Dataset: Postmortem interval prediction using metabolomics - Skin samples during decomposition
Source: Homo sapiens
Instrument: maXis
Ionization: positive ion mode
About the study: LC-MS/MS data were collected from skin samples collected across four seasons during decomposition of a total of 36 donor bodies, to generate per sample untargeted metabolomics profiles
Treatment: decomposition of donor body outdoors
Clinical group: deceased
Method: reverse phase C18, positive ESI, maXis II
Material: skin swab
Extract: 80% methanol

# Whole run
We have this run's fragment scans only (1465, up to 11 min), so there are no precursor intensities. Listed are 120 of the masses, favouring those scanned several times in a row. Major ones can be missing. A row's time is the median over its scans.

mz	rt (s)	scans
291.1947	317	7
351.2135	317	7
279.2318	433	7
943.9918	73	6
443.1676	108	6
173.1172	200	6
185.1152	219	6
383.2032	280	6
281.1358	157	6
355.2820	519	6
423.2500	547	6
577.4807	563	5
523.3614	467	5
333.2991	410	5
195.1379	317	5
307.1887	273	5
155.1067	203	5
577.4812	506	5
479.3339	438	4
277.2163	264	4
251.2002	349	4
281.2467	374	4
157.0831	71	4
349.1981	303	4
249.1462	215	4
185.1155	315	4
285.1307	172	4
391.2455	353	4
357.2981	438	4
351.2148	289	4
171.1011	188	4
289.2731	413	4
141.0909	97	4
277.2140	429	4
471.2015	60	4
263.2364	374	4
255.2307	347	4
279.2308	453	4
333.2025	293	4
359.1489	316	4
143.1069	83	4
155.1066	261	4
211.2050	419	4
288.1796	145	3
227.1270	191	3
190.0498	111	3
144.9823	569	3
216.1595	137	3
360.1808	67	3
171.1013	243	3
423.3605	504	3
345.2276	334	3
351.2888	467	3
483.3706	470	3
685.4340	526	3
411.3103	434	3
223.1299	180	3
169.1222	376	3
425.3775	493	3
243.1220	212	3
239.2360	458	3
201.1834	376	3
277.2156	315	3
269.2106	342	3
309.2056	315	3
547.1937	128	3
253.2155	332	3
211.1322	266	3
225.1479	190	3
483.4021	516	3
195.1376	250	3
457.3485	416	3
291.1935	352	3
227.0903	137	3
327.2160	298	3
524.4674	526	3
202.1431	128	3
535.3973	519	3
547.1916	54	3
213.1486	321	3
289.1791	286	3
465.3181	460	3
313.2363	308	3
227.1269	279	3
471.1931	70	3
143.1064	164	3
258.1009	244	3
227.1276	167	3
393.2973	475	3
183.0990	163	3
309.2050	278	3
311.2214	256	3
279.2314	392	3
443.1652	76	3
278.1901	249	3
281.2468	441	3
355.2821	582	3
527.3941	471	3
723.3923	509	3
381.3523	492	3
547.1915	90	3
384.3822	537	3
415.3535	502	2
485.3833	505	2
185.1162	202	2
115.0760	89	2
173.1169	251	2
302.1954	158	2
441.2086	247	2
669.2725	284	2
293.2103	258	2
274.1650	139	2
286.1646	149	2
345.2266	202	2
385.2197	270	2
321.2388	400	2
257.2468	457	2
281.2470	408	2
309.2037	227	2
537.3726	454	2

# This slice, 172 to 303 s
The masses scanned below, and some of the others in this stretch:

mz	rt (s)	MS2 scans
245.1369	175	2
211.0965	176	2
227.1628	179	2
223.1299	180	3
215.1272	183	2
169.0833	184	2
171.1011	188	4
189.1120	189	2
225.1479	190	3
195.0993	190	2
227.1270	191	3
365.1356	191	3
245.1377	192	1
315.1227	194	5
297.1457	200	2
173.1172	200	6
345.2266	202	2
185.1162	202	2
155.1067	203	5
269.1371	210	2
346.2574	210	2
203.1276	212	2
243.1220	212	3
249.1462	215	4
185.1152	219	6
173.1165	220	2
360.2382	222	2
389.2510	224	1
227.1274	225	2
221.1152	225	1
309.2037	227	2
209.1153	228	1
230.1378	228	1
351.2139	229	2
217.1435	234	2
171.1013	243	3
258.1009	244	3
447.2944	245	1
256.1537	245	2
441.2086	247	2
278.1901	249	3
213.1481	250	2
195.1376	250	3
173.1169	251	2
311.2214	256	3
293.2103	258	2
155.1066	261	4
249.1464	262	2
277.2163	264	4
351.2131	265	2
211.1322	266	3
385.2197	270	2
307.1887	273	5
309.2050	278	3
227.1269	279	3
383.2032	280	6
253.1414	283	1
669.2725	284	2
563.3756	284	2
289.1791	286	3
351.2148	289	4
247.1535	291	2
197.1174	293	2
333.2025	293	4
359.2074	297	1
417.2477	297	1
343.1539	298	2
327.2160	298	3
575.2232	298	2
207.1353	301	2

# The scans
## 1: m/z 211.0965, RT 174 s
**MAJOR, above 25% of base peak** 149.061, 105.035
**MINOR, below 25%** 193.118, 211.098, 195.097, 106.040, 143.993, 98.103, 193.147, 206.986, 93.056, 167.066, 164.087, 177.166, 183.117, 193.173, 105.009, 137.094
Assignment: Likely 2-(2-Hydroxyethoxy)ethyl benzoate, O=C(OCCOCCO)c1ccccc1 (C11H14O4, [M+H]+). Likely class: Benzene and substituted derivatives. A better scan would help confirm this.
Annotated peaks:
- 93.056 C3H9O3+
- 105.035 C7H5O+ benzoyl
- 149.061 C9H9O2+ (piece *CCOC(=O)c1ccccc1)
- 211.098 C11H15O4+ precursor
Possible structures for C11H14O4 [M+H]+ (probability):
- 2-(2-Hydroxyethoxy)ethyl benzoate, O=C(OCCOCCO)c1ccccc1 71%
- other 29%

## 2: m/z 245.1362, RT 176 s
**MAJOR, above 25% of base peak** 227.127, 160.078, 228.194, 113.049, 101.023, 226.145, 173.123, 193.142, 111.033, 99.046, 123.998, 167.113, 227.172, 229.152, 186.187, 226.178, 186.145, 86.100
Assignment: Losses from the precursor: H2O to 227.127.

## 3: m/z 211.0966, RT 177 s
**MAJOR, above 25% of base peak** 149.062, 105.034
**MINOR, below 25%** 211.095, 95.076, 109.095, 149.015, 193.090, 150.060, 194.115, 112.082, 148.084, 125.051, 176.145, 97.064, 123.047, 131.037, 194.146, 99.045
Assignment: Ion formula C11H15O4+; adduct and structure open. A better scan would help confirm this. Some main peaks are unassigned, so the spectrum may be mixed.

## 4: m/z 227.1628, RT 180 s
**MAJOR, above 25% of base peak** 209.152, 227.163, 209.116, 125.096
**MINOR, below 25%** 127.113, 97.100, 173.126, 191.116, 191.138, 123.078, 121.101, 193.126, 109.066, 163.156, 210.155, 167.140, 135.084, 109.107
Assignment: Tentative composition C13H23O3+.
Annotated peaks:
- 97.100 C7H13+
- 109.066 C7H9O+
- 121.101 C9H13+
- 125.096 C8H13O+
- 127.113 C8H15O+
- 209.152 C13H21O2+ (H2O lost)
- 227.163 C13H23O3+ precursor

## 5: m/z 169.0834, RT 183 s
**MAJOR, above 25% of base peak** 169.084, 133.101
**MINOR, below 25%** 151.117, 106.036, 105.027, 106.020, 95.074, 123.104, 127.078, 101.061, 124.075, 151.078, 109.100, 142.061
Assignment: Tentative composition C7H14NaO3+. A better scan would help confirm this.

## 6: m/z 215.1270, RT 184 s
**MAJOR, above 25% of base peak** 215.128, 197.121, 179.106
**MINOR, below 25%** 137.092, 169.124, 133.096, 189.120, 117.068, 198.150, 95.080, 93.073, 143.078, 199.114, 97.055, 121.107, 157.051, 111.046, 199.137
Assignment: Ion formula C11H19O4+; adduct and structure open. A better scan would help confirm this.

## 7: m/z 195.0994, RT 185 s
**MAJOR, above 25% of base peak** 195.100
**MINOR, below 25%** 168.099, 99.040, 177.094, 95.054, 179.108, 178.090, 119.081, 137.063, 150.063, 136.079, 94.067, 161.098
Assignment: Tentative composition C11H15O3+. A better scan would help confirm this.

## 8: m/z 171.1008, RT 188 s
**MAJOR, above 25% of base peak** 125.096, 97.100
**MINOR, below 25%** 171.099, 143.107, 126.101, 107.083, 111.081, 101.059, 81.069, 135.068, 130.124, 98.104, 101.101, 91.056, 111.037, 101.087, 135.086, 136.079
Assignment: C9H15O3+; most likely C9H14O3 as [M+H]+. No structure assigned. A better scan would help confirm this.
Annotated peaks:
- 81.069 C6H9+ (C3H6O3 lost)
- 97.100 C7H13+ (C2H2O3 lost)
- 101.059 C5H9O2+ (C4H6O lost)
- 111.081 C7H11O+ (C2H4O2 lost)
- 125.096 C8H13O+ (CH2O2 lost)
- 143.107 C8H15O2+ (CO lost)

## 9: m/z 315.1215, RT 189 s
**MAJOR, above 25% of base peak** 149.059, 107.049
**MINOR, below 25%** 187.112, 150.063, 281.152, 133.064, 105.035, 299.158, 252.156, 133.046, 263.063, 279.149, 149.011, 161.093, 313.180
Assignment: C18H19O5+; most likely C18H18O5 as [M+H]+. No structure assigned. A better scan would help confirm this.
Annotated peaks:
- 107.049 C7H7O+
- 133.064 C9H9O+
- 149.059 C9H9O2+
- 187.112 C13H15O+
Possible structures for C18H18O5 [M+H]+ (probability):
- 4'-Hydroxyenterolactone, O=C1OCC(Cc2ccc(O)c(O)c2)C1Cc1cccc(O)c1 6%
- 2'-Hydroxyenterolactone, O=C1OCC(Cc2cccc(O)c2O)C1Cc1cccc(O)c1 5%
- 6'-Hydroxyenterolactone, O=C1OCC(Cc2cc(O)ccc2O)C1Cc1cccc(O)c1 4%
- other 85%

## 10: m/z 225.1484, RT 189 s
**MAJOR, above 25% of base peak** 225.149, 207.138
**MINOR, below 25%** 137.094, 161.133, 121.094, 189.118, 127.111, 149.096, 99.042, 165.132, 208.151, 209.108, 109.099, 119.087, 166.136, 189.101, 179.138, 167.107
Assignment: C13H21O3+; most likely C13H20O3 as [M+H]+. No structure assigned.
Annotated peaks:
- 119.087 C9H11+
- 127.111 C8H15O+ (C5H6O2 lost)
- 149.096 C10H13O+ (C3H8O2 lost)
- 161.133 C12H17+ (CH2O2 + H2O lost)
- 207.138 C13H19O2+ (H2O lost)
- 225.149 C13H21O3+ precursor
Possible structures for C13H20O3 [M+H]+ (probability):
- CC(=O)CC12CCC(C)(COC1=O)C2(C)C 11%
- Annuionone A, CC(=O)CCC1C2(C)COC1(C)CC(=O)C2 10%
- CC12CCC3(OO1)C(C)(C)CC=CC3(C)O2 5%
- other 74%

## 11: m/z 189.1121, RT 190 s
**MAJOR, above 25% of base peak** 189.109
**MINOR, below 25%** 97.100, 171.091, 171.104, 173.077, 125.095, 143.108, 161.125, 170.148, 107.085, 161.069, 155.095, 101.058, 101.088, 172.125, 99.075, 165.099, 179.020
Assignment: Losses from the precursor: CH2O2 to 143.108. Fragments with one fitting formula: 97.100 C7H13+.

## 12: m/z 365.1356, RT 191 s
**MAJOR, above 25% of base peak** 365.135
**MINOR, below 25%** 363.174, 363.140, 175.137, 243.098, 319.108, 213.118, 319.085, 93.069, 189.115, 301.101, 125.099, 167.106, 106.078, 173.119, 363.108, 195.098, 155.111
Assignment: Ion formula C20H22NaO5+; adduct and structure open. This ion alone may not settle the call.

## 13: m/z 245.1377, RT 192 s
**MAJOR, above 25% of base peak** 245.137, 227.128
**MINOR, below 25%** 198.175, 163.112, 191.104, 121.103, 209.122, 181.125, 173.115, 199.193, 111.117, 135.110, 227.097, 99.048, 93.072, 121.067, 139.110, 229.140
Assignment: Tentative composition C12H21O5+.

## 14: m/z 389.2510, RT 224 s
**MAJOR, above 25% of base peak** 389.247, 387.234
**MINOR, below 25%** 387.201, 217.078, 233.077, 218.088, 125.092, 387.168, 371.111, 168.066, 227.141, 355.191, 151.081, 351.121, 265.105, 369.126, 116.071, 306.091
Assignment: Fragments with one fitting formula: 116.071 C5H10NO2+.

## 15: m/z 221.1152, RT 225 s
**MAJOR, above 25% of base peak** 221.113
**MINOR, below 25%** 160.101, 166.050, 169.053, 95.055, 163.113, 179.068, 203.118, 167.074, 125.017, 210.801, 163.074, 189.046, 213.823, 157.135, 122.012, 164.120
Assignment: Losses from the precursor: C3H6 to 179.068.

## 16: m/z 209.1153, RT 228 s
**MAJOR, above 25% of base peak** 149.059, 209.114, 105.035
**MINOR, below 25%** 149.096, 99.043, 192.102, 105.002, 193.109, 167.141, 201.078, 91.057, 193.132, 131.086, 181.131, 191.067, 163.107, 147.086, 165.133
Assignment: Candidate ion formulas, none certain: C12H17O3+, score 0.44.

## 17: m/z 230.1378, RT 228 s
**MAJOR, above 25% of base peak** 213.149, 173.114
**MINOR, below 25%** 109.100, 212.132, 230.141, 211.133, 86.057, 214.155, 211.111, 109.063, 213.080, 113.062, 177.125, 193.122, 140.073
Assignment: Tentative composition C11H20NO4+. The call may need more than this one scan. Some main peaks are unassigned, so the spectrum may be mixed.

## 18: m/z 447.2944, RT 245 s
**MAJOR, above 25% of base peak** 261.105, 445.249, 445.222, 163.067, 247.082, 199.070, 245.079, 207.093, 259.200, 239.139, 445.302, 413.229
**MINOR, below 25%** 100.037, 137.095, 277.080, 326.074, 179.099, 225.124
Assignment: No annotation.

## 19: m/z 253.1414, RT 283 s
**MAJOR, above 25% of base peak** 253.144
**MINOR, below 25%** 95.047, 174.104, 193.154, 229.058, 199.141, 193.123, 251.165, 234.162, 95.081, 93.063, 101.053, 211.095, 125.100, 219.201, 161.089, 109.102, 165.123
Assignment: Losses from the precursor: C3H6 to 211.095, C2H4O2 to 193.123. Fragments with one fitting formula: 109.102 C8H13+.

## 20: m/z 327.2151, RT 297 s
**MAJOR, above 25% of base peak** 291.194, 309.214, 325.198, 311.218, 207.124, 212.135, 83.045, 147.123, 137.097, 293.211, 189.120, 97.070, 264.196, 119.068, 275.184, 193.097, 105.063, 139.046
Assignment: Ion formula C18H31O5+; adduct and structure open. A better scan would help confirm this. Some main peaks are unassigned, so the spectrum may be mixed.

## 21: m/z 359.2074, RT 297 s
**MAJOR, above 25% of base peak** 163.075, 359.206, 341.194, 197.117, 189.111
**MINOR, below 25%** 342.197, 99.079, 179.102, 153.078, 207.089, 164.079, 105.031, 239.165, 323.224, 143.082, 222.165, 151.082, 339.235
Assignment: Candidate ion formulas, none certain: C19H27N4O3+, score 0.20.

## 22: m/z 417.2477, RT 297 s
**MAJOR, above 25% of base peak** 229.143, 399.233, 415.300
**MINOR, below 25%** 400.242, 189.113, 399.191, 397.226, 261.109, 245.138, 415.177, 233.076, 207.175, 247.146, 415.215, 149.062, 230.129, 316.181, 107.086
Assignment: C21H37O8+; most likely C21H36O8 as [M+H]+. No structure assigned. A better scan would help confirm this.
Annotated peaks:
- 107.086 C8H11+
- 189.113 C9H17O4+
- 207.175 C14H23O+
- 229.143 C12H21O4+
- 245.138 C12H21O5+
Possible structures for C21H36O8 [M+H]+ (probability):
- 9-[2-(8-carboxyoctanoyloxy)propoxy]-9-oxononanoic acid, CC(COC(=O)CCCCCCCC(=O)O)OC(=O)CCCCCCCC(=O)O 18%
- O=C(O)CCCCCCCC(=O)OCCCOC(=O)CCCCCCCC(=O)O (in silico) 6%
- other 76%

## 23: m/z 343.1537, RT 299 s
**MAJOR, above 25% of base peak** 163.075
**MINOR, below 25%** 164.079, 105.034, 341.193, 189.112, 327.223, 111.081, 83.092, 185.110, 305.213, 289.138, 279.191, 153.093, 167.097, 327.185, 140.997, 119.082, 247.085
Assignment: Likely Di(propylene glycol) dibenzoate, CC(COCC(C)OC(=O)c1ccccc1)OC(=O)c1ccccc1 (C20H22O5, [M+H]+).
Annotated peaks:
- 105.034 C7H5O+ benzoyl
- 111.081 C7H11O+
- 153.093 C9H13O2+
- 163.075 C10H11O2+ (piece *CC(C)OC(=O)c1ccccc1)
- 189.112 C9H17O4+
Possible structures for C20H22O5 [M+H]+ (probability):
- Di(propylene glycol) dibenzoate, CC(COCC(C)OC(=O)c1ccccc1)OC(=O)c1ccccc1 80%
- 2-(2-benzoyloxypropoxy)propyl benzoate, CC(COC(=O)c1ccccc1)OCC(C)OC(=O)c1ccccc1 4%
- other 16%

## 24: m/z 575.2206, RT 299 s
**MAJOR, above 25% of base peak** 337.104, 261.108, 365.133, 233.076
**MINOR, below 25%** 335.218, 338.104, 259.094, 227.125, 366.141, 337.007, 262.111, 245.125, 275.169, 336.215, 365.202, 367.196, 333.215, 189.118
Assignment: C31H36NaO9+; most likely C31H36O9 as [M+Na]+. No structure assigned.
Annotated peaks:
- 227.125 C10H20NaO4+
- 233.076 C11H14NaO4+
- 261.108 C13H18NaO4+
- 365.133 C20H22NaO5+

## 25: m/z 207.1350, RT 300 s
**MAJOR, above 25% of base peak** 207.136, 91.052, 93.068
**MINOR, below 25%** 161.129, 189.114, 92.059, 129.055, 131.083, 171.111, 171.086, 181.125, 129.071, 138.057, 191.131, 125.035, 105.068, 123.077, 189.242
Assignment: Tentative composition C13H19O2+. A better scan would help confirm this.

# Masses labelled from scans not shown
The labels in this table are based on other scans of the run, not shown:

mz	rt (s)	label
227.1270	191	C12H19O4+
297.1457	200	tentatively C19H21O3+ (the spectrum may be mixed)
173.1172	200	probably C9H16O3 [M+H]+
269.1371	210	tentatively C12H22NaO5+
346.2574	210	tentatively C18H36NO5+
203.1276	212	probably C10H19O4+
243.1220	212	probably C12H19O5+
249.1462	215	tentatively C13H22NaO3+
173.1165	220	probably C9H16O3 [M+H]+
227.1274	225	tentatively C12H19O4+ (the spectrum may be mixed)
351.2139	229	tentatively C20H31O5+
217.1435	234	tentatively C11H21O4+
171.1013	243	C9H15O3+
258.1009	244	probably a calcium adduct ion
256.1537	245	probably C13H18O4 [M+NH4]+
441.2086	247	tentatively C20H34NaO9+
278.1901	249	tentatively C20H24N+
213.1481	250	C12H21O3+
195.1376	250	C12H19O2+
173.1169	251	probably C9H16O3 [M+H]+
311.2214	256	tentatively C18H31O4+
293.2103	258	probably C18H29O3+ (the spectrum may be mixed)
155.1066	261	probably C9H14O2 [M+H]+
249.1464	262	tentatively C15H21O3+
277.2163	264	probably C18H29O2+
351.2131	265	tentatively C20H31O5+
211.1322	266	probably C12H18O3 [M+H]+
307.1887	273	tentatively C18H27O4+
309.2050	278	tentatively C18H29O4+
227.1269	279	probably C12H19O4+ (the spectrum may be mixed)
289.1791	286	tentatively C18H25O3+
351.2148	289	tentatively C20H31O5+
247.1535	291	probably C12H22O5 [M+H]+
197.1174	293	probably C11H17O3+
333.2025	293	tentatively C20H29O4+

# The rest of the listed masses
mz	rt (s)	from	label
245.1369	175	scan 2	no label
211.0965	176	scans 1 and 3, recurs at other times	likely 2-(2-Hydroxyethoxy)ethyl benzoate, C11H14O4 [M+H]+, usually a lab contaminant (perhaps background, or a peak's tail)
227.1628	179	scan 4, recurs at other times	tentatively C13H23O3+ (perhaps background, or a peak's tail)
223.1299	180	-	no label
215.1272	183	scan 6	probably C11H19O4+
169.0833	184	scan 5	tentatively C7H14NaO3+
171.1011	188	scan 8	probably C9H14O3 [M+H]+
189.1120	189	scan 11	no label
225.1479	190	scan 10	probably C13H20O3 [M+H]+
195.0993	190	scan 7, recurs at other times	tentatively C11H15O3+ (perhaps background, or a peak's tail)
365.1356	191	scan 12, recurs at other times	probably C20H22NaO5+ (perhaps background, or a peak's tail)
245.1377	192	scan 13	tentatively C12H21O5+
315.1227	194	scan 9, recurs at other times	probably C18H18O5 [M+H]+ (perhaps background, or a peak's tail)
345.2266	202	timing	probably [2M+H]+ of the molecule that gives 173.1172 (C9H16O3)
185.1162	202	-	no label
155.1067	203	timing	probably [M+H-H2O]+ of the molecule that gives 173.1172 (C9H16O3)
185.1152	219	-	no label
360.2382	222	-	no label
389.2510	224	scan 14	no label
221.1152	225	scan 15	no label
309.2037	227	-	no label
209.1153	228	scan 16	no label
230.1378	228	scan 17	tentatively C11H20NO4+ (the spectrum may be mixed)
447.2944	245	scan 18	no label
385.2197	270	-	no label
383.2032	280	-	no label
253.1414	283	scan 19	no label
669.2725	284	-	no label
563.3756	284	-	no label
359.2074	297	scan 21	no label
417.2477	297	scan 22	probably C21H36O8 [M+H]+
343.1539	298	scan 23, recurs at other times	likely Di(propylene glycol) dibenzoate, C20H22O5 [M+H]+, usually a lab contaminant (perhaps background, or a peak's tail)
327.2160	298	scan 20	probably C18H31O5+ (the spectrum may be mixed)
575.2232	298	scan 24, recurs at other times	probably C31H36O9 [M+Na]+ (perhaps background, or a peak's tail)
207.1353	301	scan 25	tentatively C13H19O2+

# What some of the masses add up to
- At 200 s, 3 masses probably come from one molecule, C9H16O3: 173.1172 [M+H]+, 155.1067 [M+H-H2O]+ and 345.2266 [2M+H]+.